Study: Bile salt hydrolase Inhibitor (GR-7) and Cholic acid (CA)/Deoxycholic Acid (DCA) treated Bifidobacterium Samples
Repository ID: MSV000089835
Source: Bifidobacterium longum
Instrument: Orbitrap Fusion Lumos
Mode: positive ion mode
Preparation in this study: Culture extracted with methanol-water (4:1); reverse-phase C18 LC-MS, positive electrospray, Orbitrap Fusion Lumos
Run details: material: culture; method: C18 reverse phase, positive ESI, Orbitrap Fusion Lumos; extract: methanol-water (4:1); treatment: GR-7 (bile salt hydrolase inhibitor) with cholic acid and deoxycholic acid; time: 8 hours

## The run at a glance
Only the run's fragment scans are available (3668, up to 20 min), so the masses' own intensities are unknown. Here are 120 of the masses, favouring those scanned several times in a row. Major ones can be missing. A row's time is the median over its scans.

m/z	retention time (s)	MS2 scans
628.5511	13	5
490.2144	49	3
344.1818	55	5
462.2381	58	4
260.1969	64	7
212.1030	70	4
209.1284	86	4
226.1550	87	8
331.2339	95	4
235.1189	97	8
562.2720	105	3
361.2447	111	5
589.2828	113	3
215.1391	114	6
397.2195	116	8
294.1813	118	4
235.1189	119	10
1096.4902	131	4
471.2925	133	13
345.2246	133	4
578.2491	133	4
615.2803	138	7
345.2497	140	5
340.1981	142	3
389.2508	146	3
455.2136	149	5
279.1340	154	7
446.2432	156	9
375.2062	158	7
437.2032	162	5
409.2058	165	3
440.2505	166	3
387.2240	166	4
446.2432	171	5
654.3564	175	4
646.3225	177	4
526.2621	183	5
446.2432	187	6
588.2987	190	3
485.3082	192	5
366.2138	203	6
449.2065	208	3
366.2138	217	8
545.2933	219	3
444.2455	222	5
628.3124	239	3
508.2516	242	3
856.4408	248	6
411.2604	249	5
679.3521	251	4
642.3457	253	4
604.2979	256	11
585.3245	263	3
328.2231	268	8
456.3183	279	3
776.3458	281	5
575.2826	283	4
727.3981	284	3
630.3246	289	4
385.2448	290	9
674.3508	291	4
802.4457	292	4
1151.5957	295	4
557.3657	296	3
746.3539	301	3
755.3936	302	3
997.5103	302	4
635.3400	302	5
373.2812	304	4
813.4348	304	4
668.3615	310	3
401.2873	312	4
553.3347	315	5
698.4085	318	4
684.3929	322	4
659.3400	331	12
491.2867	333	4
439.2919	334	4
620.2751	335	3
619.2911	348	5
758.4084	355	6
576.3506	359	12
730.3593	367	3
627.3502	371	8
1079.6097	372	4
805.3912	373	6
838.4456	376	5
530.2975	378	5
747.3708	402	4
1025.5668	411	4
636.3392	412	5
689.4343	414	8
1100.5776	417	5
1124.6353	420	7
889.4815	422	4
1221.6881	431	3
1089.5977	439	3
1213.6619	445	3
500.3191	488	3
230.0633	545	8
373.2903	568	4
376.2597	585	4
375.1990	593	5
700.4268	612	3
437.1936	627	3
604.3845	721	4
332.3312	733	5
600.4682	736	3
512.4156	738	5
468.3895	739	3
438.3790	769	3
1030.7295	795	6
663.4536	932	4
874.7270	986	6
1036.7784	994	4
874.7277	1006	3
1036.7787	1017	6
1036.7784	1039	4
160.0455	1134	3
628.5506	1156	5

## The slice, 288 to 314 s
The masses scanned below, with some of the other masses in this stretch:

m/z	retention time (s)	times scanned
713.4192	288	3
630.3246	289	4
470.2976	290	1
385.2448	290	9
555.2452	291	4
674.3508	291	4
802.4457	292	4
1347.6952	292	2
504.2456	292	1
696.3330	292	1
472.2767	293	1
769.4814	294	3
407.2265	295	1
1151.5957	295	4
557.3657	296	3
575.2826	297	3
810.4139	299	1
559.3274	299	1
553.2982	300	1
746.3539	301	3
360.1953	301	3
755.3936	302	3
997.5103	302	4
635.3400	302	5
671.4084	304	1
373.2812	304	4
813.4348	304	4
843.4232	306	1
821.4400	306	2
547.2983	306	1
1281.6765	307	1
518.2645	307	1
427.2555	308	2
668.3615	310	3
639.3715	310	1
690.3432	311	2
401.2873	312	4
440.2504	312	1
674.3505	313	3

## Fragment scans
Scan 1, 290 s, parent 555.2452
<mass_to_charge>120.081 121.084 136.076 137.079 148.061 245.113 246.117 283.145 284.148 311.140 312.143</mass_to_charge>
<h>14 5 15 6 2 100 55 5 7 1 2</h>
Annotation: The ion is C28H35N4O8+. Likely class: Polypeptides.
Peak assignments:
  120.081: C8H10N+
  136.076: C8H10NO+
  245.113: C10H17N2O5+
  283.145: C17H19N2O2+

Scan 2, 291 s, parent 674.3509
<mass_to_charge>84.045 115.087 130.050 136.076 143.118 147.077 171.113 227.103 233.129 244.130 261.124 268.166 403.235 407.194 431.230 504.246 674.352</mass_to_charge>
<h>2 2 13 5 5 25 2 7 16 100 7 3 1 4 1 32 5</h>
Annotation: [M+H]+ of C32H47N7O9; a weak lead is CC(N)C(=O)NC(C(=O)N1CCCC1C(=O)NC(Cc1ccc(O)cc1)C(=O)N1CCCC1C(=O)NC(CCC(N)=O)C(=O)O)C(C)C or something close to it.
Peak assignments:
  130.050: C5H8NO3+
  136.076: C8H10NO+
  143.118: C7H15N2O+
  147.077: C5H11N2O3+
  233.129: C13H17N2O2+
  261.124: C14H17N2O3+
  674.352: C32H48N7O9+ (precursor)

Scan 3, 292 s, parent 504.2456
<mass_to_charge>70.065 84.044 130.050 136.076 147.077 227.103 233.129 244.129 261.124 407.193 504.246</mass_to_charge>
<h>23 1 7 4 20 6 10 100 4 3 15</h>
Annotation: C24H34N5O7+; most likely C24H33N5O7 as [M+H]+. No structure assigned. Likely class: Polypeptides.
Peak assignments:
  70.065: C4H8N+
  130.050: C5H8NO3+
  136.076: C8H10NO+
  147.077: C5H11N2O3+
  227.103: C10H15N2O4+
  233.129: C13H17N2O2+
  244.129: C10H18N3O4+
  261.124: C14H17N2O3+
  504.246: C24H34N5O7+ (precursor)
Candidates for C24H33N5O7 [M+H]+, with the chance of each:
  NC(=O)CCC(NC(=O)C1CCCN1C(=O)C(Cc1ccc(O)cc1)NC(=O)C1CCCN1)C(=O)O (in silico): 0.23
  not listed: 0.77

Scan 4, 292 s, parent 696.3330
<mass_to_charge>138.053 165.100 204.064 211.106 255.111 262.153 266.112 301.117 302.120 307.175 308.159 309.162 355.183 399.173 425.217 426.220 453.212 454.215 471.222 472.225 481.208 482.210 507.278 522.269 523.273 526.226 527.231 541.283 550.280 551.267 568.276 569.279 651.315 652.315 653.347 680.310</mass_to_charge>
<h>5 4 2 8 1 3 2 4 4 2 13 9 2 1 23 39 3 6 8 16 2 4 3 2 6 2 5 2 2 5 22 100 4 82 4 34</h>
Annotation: Comes out with scan 2, and the two masses fit one molecule, C32H47N7O9, as [M+H]+ there and [M+Na]+ here. That would make the ion C32H47N7NaO9+.
Peak assignments:
  165.100: C7H14N2NaO+
  211.106: C8H16N2NaO3+
  482.210: C20H33N3NaO9+
  523.273: C23H40N4NaO8+
  568.276: C29H38N5O7+
Candidates for C32H47N7O9 [M+Na]+, with the chance of each:
  CC(N)C(=O)NC(C(=O)N1CCCC1C(=O)NC(Cc1ccc(O)cc1)C(=O)N1CCCC1C(=O)NC(CCC(N)=O)C(=O)O)C(C)C: 0.35
  CC(=O)NCCCCC(N)C(=O)N1CCCC1C(=O)NC(Cc1ccc(O)cc1)C(=O)N1CCCC1C(=O)NC(CCC(N)=O)C(=O)O (in silico): 0.04
  not listed: 0.61

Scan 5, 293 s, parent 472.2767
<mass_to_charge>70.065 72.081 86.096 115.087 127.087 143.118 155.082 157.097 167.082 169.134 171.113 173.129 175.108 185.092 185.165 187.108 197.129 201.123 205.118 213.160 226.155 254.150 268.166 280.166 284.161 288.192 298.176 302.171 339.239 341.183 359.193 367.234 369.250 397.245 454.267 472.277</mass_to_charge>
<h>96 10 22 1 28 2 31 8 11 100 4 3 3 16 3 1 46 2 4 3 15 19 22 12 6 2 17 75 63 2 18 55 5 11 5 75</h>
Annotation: C21H38N5O7+; most likely C21H37N5O7 as [M+H]+. No structure assigned. Likely class: Polypeptides.
Peak assignments:
  70.065: C4H8N+
  72.081: C4H10N+
  86.096: C5H12N+
  127.087: C6H11N2O+
  155.082: C7H11N2O2+
  157.097: C7H13N2O2+
  167.082: C8H11N2O2+
  169.134: C9H17N2O+
  171.113: C8H15N2O2+
  185.092: C8H13N2O3+
  197.129: C10H17N2O2+
  205.118: C8H17N2O4+
  226.155: C11H20N3O2+
  254.150: C12H20N3O3+
  268.166: C13H22N3O3+
  280.166: C14H22N3O3+
  284.161: C13H22N3O4+
  298.176: C14H24N3O4+
  302.171: C13H24N3O5+
  339.239: C17H31N4O3+
  359.193: C15H27N4O6+
  367.234: C18H31N4O4+
  369.250: C18H33N4O4+
  397.245: C19H33N4O5+
  454.267: C21H36N5O6+
  472.277: C21H38N5O7+ (precursor)
Candidates for C21H37N5O7 [M+H]+, with the chance of each:
  CC(C)CC(N)C(=O)NCC(=O)N1CCCC1C(=O)NC(C(=O)NC(CO)C(=O)O)C(C)C (in silico): 0.05
  CCC(C)C(N)C(=O)NCC(=O)N1CCCC1C(=O)NC(C(=O)NC(CO)C(=O)O)C(C)C (in silico): 0.05
  not listed: 0.90

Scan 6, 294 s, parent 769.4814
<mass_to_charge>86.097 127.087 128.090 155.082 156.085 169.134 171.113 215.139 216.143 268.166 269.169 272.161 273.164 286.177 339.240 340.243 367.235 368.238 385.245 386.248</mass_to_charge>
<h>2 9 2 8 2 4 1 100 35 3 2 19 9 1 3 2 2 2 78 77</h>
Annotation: The ion is C36H65N8O10+.
Peak assignments:
  127.087: C6H11N2O+
  155.082: C7H11N2O2+
  169.134: C9H17N2O+
  215.139: C10H19N2O3+

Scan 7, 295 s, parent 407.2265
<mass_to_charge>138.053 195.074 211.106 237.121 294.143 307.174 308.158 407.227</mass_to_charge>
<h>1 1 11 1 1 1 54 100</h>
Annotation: C18H32N4NaO5+; most likely C18H32N4O5 as [M+Na]+. No structure assigned.
Peak assignments:
  211.106: C8H16N2NaO3+
  308.158: C13H23N3NaO4+
  407.227: C18H32N4NaO5+ (precursor)
Candidates for C18H32N4O5 [M+Na]+, with the chance of each:
  CCC(C)C(N)C(=O)NCC(=O)N1CCCC1C(=O)NC(C(=O)O)C(C)C (in silico): 0.12
  CC(C)CC(N)C(=O)NCC(=O)N1CCCC1C(=O)NC(C(=O)O)C(C)C (in silico): 0.12
  not listed: 0.76

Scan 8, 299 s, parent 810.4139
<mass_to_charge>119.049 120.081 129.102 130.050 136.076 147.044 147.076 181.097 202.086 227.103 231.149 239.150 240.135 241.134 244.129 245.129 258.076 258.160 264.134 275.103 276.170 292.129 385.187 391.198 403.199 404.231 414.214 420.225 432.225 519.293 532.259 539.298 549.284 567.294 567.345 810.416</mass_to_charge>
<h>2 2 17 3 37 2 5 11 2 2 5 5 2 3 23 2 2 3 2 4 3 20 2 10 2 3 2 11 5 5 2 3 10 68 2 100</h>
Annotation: C39H56N9O10+; most likely C39H55N9O10 as [M+H]+. No structure assigned. Likely class: Polypeptides.
Peak assignments:
  129.102: C6H13N2O+
  130.050: C5H8NO3+
  136.076: C8H10NO+
  147.076: C5H11N2O3+
  181.097: C9H13N2O2+
  231.149: C14H19N2O+
  239.150: C11H19N4O2+
  241.134: C15H17N2O+
  244.129: C10H18N3O4+
  258.160: C15H20N3O+
  275.103: C14H15N2O4+
  276.170: C15H22N3O2+
  519.293: C25H39N6O6+
  810.416: C39H56N9O10+ (precursor)
Candidates for C39H55N9O10 [M+H]+, with the chance of each:
  NCCCCC(NC(=O)C(CCC(N)=O)NC(=O)C(N)Cc1ccc(O)cc1)C(=O)NC(Cc1ccccc1)C(=O)N1CCCC1C(=O)NC(CCC(N)=O)C(=O)O (in silico): 0.12
  not listed: 0.88

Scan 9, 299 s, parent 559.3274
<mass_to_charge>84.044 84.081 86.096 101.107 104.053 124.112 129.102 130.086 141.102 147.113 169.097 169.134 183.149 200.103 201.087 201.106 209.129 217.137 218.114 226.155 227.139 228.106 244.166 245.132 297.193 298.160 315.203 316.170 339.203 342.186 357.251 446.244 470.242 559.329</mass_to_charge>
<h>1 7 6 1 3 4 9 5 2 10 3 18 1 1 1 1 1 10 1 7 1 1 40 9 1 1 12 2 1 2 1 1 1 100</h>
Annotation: C25H47N6O6S+; most likely C25H46N6O6S as [M+H]+. No structure assigned. Likely class: Polypeptides.
Peak assignments:
  84.081: C5H10N+
  86.096: C5H12N+
  104.053: C4H10NS+
  124.112: C8H14N+
  129.102: C6H13N2O+
  130.086: C6H12NO2+
  141.102: C7H13N2O+
  147.113: C6H15N2O2+
  169.097: C8H13N2O2+
  169.134: C9H17N2O+
  217.137: C10H21N2OS+
  226.155: C11H20N3O2+
  244.166: C11H22N3O3+
  316.170: C14H26N3O3S+
  559.329: C25H47N6O6S+ (precursor)

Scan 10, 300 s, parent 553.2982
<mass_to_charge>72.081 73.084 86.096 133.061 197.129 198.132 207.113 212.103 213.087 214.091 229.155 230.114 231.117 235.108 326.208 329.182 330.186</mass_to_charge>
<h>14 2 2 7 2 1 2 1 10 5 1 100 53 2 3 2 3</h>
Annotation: C25H41N6O8+; most likely C25H40N6O8 as [M+H]+. No structure assigned.
Peak assignments:
  72.081: C4H10N+
  133.061: C4H9N2O3+
  230.114: C9H16N3O4+
  231.117: C18H15+
Candidates for C25H40N6O8 [M+H]+, with the chance of each:
  CCC(C)C(NC(=O)C1CCC(=O)N1)C(=O)NC(C(=O)N1CCCC1C(=O)NC(CC(N)=O)C(=O)O)C(C)C (in silico): 0.16
  CC(C)CC(NC(=O)C1CCC(=O)N1)C(=O)NC(C(=O)N1CCCC1C(=O)NC(CC(N)=O)C(=O)O)C(C)C (in silico): 0.03
  not listed: 0.81

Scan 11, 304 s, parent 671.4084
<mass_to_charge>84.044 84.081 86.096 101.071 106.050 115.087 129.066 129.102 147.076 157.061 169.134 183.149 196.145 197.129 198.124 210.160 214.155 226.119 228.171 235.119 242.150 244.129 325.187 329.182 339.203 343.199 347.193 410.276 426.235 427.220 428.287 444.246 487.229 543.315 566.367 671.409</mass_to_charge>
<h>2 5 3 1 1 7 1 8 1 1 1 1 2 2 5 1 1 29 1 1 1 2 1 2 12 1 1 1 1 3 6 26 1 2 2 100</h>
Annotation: C30H55N8O9+; most likely C30H54N8O9 as [M+H]+. No structure assigned.
Peak assignments:
  84.044: C4H6NO+
  84.081: C5H10N+
  86.096: C5H12N+
  101.071: C4H9N2O+
  115.087: C5H11N2O+
  129.102: C6H13N2O+
  196.145: C10H18N3O+
  197.129: C10H17N2O2+
  198.124: C9H16N3O2+
  226.119: C10H16N3O3+
  426.235: C19H32N5O6+
  444.246: C19H34N5O7+
  671.409: C30H55N8O9+ (precursor)

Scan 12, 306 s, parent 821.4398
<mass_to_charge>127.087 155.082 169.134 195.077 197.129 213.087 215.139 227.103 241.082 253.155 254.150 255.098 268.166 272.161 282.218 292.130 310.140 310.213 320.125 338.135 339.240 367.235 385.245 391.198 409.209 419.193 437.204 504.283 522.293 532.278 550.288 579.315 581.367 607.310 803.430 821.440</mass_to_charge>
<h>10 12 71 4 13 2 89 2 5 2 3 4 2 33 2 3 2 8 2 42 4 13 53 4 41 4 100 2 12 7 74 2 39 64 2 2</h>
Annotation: C38H61N8O12+; most likely C38H60N8O12 as [M+H]+. No structure assigned.
Peak assignments:
  127.087: C6H11N2O+
  155.082: C7H11N2O2+
  169.134: C9H17N2O+
  195.077: C9H11N2O3+
  197.129: C10H17N2O2+
  215.139: C10H19N2O3+
  310.213: C16H28N3O3+
  367.235: C19H27N8+
  821.440: C38H61N8O12+ (precursor)
Candidates for C38H60N8O12 [M+H]+, with the chance of each:
  CC(C)CC(NC(=O)C(NC(=O)C1CCCN1C(=O)C(CCC(=O)O)NC(=O)C1CCC(=O)N1)C(C)C)C(=O)NCC(=O)N1CCCC1C(=O)NC(C(=O)O)C(C)C (in silico): 0.20
  not listed: 0.80

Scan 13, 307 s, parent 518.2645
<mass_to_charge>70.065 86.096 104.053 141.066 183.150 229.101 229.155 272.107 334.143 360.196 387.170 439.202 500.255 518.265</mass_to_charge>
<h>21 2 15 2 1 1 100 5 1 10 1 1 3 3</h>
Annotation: C22H40N5O7S+; most likely C22H39N5O7S as [M+H]+. No structure assigned.
Peak assignments:
  70.065: C4H8N+
  104.053: C4H10NS+
  229.155: C11H21N2O3+
  518.265: C22H40N5O7S+ (precursor)

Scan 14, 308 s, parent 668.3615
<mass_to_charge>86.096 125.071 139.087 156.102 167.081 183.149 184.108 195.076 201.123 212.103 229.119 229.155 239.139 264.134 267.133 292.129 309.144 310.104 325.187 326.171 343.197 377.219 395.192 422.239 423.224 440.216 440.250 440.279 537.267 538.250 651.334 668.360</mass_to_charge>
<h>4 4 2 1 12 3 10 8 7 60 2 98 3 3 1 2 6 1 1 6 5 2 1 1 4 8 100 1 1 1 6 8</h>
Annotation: C30H50N7O10+; most likely C30H49N7O10 as [M+H]+. No structure assigned. Likely class: Peptidomimetics.
Peak assignments:
  86.096: C5H12N+
  167.081: C8H11N2O2+
  184.108: C8H14N3O2+
  195.076: C9H11N2O3+
  201.123: C9H17N2O3+
  212.103: C9H14N3O3+
  229.155: C11H21N2O3+
  309.144: C15H21N2O5+
  326.171: C15H24N3O5+
  343.197: C15H27N4O5+
  440.250: C20H34N5O6+
  651.334: C30H47N6O10+
  668.360: C30H50N7O10+ (precursor)

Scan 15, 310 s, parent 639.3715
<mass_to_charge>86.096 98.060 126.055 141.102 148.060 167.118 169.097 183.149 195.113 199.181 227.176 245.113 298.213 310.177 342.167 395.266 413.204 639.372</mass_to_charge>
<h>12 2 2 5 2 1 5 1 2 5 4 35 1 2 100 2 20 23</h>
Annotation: C30H51N6O9+; most likely C30H50N6O9 as [M+H]+. No structure assigned.
Peak assignments:
  86.096: C5H12N+
  141.102: C7H13N2O+
  169.097: C8H13N2O2+
  199.181: C11H23N2O+
  342.167: C15H24N3O6+
  639.372: C30H51N6O9+ (precursor)

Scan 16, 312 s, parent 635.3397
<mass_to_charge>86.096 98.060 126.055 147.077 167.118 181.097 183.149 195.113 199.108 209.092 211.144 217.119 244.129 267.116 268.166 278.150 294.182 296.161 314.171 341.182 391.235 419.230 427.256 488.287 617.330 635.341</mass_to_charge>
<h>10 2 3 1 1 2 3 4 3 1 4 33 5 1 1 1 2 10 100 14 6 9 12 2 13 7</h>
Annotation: C30H47N6O9+; most likely C30H46N6O9 as [M+H]+. No structure assigned. Likely class: Polypeptides.
Peak assignments:
  86.096: C5H12N+
  211.144: C11H19N2O2+
  244.129: C10H18N3O4+
  296.161: C14H22N3O4+
  314.171: C14H24N3O5+
  341.182: C15H25N4O5+
  391.235: C20H31N4O4+
  617.330: C30H45N6O8+
  635.341: C30H47N6O9+ (precursor)
Candidates for C30H46N6O9 [M+H]+, with the chance of each:
  CC(C)CC(NC(=O)C1CCCN1C(=O)C1CCC(=O)N1)C(=O)N1CCCC1C(=O)N1CCCC1C(=O)NC(C(=O)O)C(C)O (in silico): 0.13
  CCC(C)C(NC(=O)C1CCCN1C(=O)C1CCC(=O)N1)C(=O)N1CCCC1C(=O)N1CCCC1C(=O)NC(C(=O)O)C(C)O (in silico): 0.03
  not listed: 0.84

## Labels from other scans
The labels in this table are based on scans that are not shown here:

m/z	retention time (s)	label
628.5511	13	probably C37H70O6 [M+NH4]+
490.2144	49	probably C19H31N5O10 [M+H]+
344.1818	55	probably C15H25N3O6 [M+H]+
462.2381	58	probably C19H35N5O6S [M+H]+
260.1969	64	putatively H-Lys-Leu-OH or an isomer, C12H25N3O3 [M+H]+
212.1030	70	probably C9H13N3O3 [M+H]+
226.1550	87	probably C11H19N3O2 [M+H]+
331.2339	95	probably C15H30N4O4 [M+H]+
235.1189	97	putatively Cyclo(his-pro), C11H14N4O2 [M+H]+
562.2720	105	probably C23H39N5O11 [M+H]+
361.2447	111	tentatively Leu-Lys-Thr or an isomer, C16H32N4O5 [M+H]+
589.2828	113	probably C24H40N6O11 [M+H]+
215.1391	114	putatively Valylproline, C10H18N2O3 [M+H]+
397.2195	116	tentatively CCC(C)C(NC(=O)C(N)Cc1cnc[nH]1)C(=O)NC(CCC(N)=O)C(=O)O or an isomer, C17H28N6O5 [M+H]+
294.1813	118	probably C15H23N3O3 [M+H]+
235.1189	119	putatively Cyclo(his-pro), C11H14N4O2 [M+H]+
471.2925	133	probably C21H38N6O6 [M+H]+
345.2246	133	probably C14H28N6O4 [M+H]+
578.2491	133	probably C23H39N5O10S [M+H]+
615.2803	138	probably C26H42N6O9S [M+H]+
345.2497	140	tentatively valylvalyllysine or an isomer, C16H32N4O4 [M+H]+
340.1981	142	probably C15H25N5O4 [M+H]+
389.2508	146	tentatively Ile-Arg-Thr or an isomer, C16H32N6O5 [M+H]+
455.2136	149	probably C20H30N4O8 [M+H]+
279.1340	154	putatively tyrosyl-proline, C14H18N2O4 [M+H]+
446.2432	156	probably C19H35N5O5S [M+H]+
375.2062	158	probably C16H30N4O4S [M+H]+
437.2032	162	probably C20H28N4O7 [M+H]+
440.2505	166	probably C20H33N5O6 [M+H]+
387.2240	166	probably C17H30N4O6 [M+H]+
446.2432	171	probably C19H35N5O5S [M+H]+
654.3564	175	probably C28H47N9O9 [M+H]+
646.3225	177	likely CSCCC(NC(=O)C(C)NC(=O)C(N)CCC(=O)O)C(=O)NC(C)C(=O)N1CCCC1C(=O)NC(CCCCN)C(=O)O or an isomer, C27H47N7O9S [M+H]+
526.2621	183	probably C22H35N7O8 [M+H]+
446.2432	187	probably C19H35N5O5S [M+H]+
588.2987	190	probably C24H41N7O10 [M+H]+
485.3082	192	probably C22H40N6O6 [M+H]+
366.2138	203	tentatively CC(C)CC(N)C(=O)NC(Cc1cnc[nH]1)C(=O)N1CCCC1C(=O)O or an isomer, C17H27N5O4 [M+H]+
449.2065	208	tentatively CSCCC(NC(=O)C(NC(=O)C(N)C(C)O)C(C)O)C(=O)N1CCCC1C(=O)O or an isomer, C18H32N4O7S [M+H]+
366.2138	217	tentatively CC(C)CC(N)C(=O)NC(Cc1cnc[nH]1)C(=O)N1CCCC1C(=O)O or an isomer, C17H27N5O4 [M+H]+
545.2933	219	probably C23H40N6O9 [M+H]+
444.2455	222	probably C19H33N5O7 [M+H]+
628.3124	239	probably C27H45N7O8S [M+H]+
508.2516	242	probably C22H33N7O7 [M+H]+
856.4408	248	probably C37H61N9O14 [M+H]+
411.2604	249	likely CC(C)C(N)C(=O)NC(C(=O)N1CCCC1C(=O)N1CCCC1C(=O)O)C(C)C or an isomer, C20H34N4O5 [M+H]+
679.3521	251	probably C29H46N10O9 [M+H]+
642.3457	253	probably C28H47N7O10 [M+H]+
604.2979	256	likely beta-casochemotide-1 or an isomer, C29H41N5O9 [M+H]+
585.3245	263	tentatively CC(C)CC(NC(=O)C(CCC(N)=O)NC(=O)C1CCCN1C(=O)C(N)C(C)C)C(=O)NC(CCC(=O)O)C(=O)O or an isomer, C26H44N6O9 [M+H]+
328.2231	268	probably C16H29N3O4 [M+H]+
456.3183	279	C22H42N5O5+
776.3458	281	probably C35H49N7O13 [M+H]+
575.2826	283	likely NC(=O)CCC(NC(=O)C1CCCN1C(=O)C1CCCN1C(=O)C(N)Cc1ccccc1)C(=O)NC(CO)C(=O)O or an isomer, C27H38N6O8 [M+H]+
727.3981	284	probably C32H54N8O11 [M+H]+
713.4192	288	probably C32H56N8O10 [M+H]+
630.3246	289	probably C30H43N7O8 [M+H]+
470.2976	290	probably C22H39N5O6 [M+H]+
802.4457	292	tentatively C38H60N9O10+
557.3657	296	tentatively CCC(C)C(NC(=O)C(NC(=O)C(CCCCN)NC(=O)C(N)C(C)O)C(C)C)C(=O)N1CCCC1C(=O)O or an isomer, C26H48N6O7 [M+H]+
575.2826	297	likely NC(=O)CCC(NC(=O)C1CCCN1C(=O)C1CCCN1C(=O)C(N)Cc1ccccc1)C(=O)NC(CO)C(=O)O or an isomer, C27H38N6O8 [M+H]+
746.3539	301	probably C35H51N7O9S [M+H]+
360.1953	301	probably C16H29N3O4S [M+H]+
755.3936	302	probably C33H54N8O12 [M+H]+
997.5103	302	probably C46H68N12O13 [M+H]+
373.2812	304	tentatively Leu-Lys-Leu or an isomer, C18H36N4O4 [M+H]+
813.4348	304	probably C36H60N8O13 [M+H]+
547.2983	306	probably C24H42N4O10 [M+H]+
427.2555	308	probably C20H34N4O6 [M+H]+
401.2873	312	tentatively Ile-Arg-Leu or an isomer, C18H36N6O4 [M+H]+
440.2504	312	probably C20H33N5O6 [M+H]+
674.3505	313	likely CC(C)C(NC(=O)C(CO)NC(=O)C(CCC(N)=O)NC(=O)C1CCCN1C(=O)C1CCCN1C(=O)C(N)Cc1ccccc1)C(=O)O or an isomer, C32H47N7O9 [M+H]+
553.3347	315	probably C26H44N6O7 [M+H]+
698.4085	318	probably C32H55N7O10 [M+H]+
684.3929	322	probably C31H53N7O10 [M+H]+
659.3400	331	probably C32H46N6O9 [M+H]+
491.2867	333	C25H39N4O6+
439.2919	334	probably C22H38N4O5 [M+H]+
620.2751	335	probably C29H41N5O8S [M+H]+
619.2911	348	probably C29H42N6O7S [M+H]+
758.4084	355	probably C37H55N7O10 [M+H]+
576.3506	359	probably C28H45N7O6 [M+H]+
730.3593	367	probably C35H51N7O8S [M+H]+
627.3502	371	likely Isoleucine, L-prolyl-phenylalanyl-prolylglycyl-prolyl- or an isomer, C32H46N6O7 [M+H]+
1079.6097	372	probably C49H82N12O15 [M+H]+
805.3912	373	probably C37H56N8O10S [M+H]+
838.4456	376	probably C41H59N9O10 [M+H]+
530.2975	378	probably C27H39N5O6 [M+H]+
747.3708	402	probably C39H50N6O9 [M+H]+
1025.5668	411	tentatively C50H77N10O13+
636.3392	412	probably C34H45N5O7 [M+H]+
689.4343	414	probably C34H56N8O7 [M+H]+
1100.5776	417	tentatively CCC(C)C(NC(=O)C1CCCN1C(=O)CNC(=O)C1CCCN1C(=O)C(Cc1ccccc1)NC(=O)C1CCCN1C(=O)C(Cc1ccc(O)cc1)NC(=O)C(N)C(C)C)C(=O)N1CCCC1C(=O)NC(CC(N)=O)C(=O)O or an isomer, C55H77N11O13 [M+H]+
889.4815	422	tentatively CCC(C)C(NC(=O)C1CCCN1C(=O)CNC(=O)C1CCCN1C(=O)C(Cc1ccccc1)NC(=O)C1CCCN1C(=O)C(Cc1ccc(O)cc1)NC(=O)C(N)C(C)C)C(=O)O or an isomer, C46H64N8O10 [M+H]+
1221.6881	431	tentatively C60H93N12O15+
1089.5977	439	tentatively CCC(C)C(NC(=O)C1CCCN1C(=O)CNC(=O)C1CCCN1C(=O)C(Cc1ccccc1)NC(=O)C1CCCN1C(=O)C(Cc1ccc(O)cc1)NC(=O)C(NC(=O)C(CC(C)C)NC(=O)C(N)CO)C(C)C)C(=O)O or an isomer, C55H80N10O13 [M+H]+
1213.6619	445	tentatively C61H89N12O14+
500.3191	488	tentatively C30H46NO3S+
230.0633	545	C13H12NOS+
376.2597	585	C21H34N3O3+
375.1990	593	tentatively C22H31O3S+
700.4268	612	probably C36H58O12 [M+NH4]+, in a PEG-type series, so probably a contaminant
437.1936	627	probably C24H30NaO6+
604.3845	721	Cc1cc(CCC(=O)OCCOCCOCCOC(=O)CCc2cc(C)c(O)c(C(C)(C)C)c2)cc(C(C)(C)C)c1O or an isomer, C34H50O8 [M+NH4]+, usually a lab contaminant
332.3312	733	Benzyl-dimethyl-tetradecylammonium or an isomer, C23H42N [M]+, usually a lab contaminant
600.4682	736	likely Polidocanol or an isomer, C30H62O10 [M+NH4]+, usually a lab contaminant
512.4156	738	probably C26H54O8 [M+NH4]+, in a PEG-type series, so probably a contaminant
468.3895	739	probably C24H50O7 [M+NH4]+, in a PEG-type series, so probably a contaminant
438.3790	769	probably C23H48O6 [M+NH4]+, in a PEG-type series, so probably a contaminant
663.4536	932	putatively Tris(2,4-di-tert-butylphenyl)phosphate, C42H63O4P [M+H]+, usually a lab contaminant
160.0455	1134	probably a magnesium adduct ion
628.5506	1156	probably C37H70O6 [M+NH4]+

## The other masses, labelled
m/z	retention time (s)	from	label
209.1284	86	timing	probably [M+H-NH3]+ of the molecule that gives 226.1550 (C11H19N3O2)
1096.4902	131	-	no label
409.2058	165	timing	probably [M+Na]+ of the molecule that gives 387.2240 (C17H30N4O6)
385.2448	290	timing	probably [M+H]+ of the molecule that gives 407.2265 (C18H32N4O5)
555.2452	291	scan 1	C28H35N4O8+
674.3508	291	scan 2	tentatively CC(N)C(=O)NC(C(=O)N1CCCC1C(=O)NC(Cc1ccc(O)cc1)C(=O)N1CCCC1C(=O)NC(CCC(N)=O)C(=O)O)C(C)C or an isomer, C32H47N7O9 [M+H]+
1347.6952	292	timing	probably [2M+H]+ of the molecule that gives 674.3508 (C32H47N7O9)
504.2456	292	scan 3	probably C24H33N5O7 [M+H]+
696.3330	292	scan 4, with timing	probably [M+Na]+ of the molecule that gives 674.3508 (C32H47N7O9)
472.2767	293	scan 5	probably C21H37N5O7 [M+H]+
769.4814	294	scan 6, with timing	probably [2M+H]+ of the molecule that gives 407.2265 (C18H32N4O5)
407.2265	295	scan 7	probably C18H32N4O5 [M+Na]+
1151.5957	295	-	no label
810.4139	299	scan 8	probably C39H55N9O10 [M+H]+
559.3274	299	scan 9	probably C25H46N6O6S [M+H]+
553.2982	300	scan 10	probably C25H40N6O8 [M+H]+
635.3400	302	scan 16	probably C30H46N6O9 [M+H]+
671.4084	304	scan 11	probably C30H54N8O9 [M+H]+
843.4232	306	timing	probably [M+Na]+ of the molecule that gives 821.4400 (C38H60N8O12)
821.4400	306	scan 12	probably C38H60N8O12 [M+H]+
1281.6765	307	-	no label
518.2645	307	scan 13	probably C22H39N5O7S [M+H]+
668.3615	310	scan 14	probably C30H49N7O10 [M+H]+
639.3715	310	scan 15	probably C30H50N6O9 [M+H]+
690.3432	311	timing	probably [M+Na]+ of the molecule that gives 668.3615 (C30H49N7O10)
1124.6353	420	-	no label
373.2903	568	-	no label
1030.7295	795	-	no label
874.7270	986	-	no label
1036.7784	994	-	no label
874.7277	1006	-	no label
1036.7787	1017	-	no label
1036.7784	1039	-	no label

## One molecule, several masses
- At 87 s, 2 masses probably come from one molecule, C11H19N3O2: 226.1550 [M+H]+ and 209.1284 [M+H-NH3]+.
- At 166 s, 2 masses probably come from one molecule, C17H30N4O6: 387.2240 [M+H]+ and 409.2058 [M+Na]+.
- At 291 s, 3 masses probably come from one molecule, tentatively CC(N)C(=O)NC(C(=O)N1CCCC1C(=O)NC(Cc1ccc(O)cc1)C(=O)N1CCCC1C(=O)NC(CCC(N)=O)C(=O)O)C(C)C or an isomer (C32H47N7O9): 674.3508 [M+H]+, 696.3330 [M+Na]+ and 1347.6952 [2M+H]+.
- At 295 s, 3 masses probably come from one molecule, C18H32N4O5: 407.2265 [M+Na]+, 385.2448 [M+H]+ and 769.4814 [2M+H]+.
- At 306 s, 2 masses probably come from one molecule, C38H60N8O12: 821.4400 [M+H]+ and 843.4232 [M+Na]+.
- At 310 s, 2 masses probably come from one molecule, C30H49N7O10: 668.3615 [M+H]+ and 690.3432 [M+Na]+.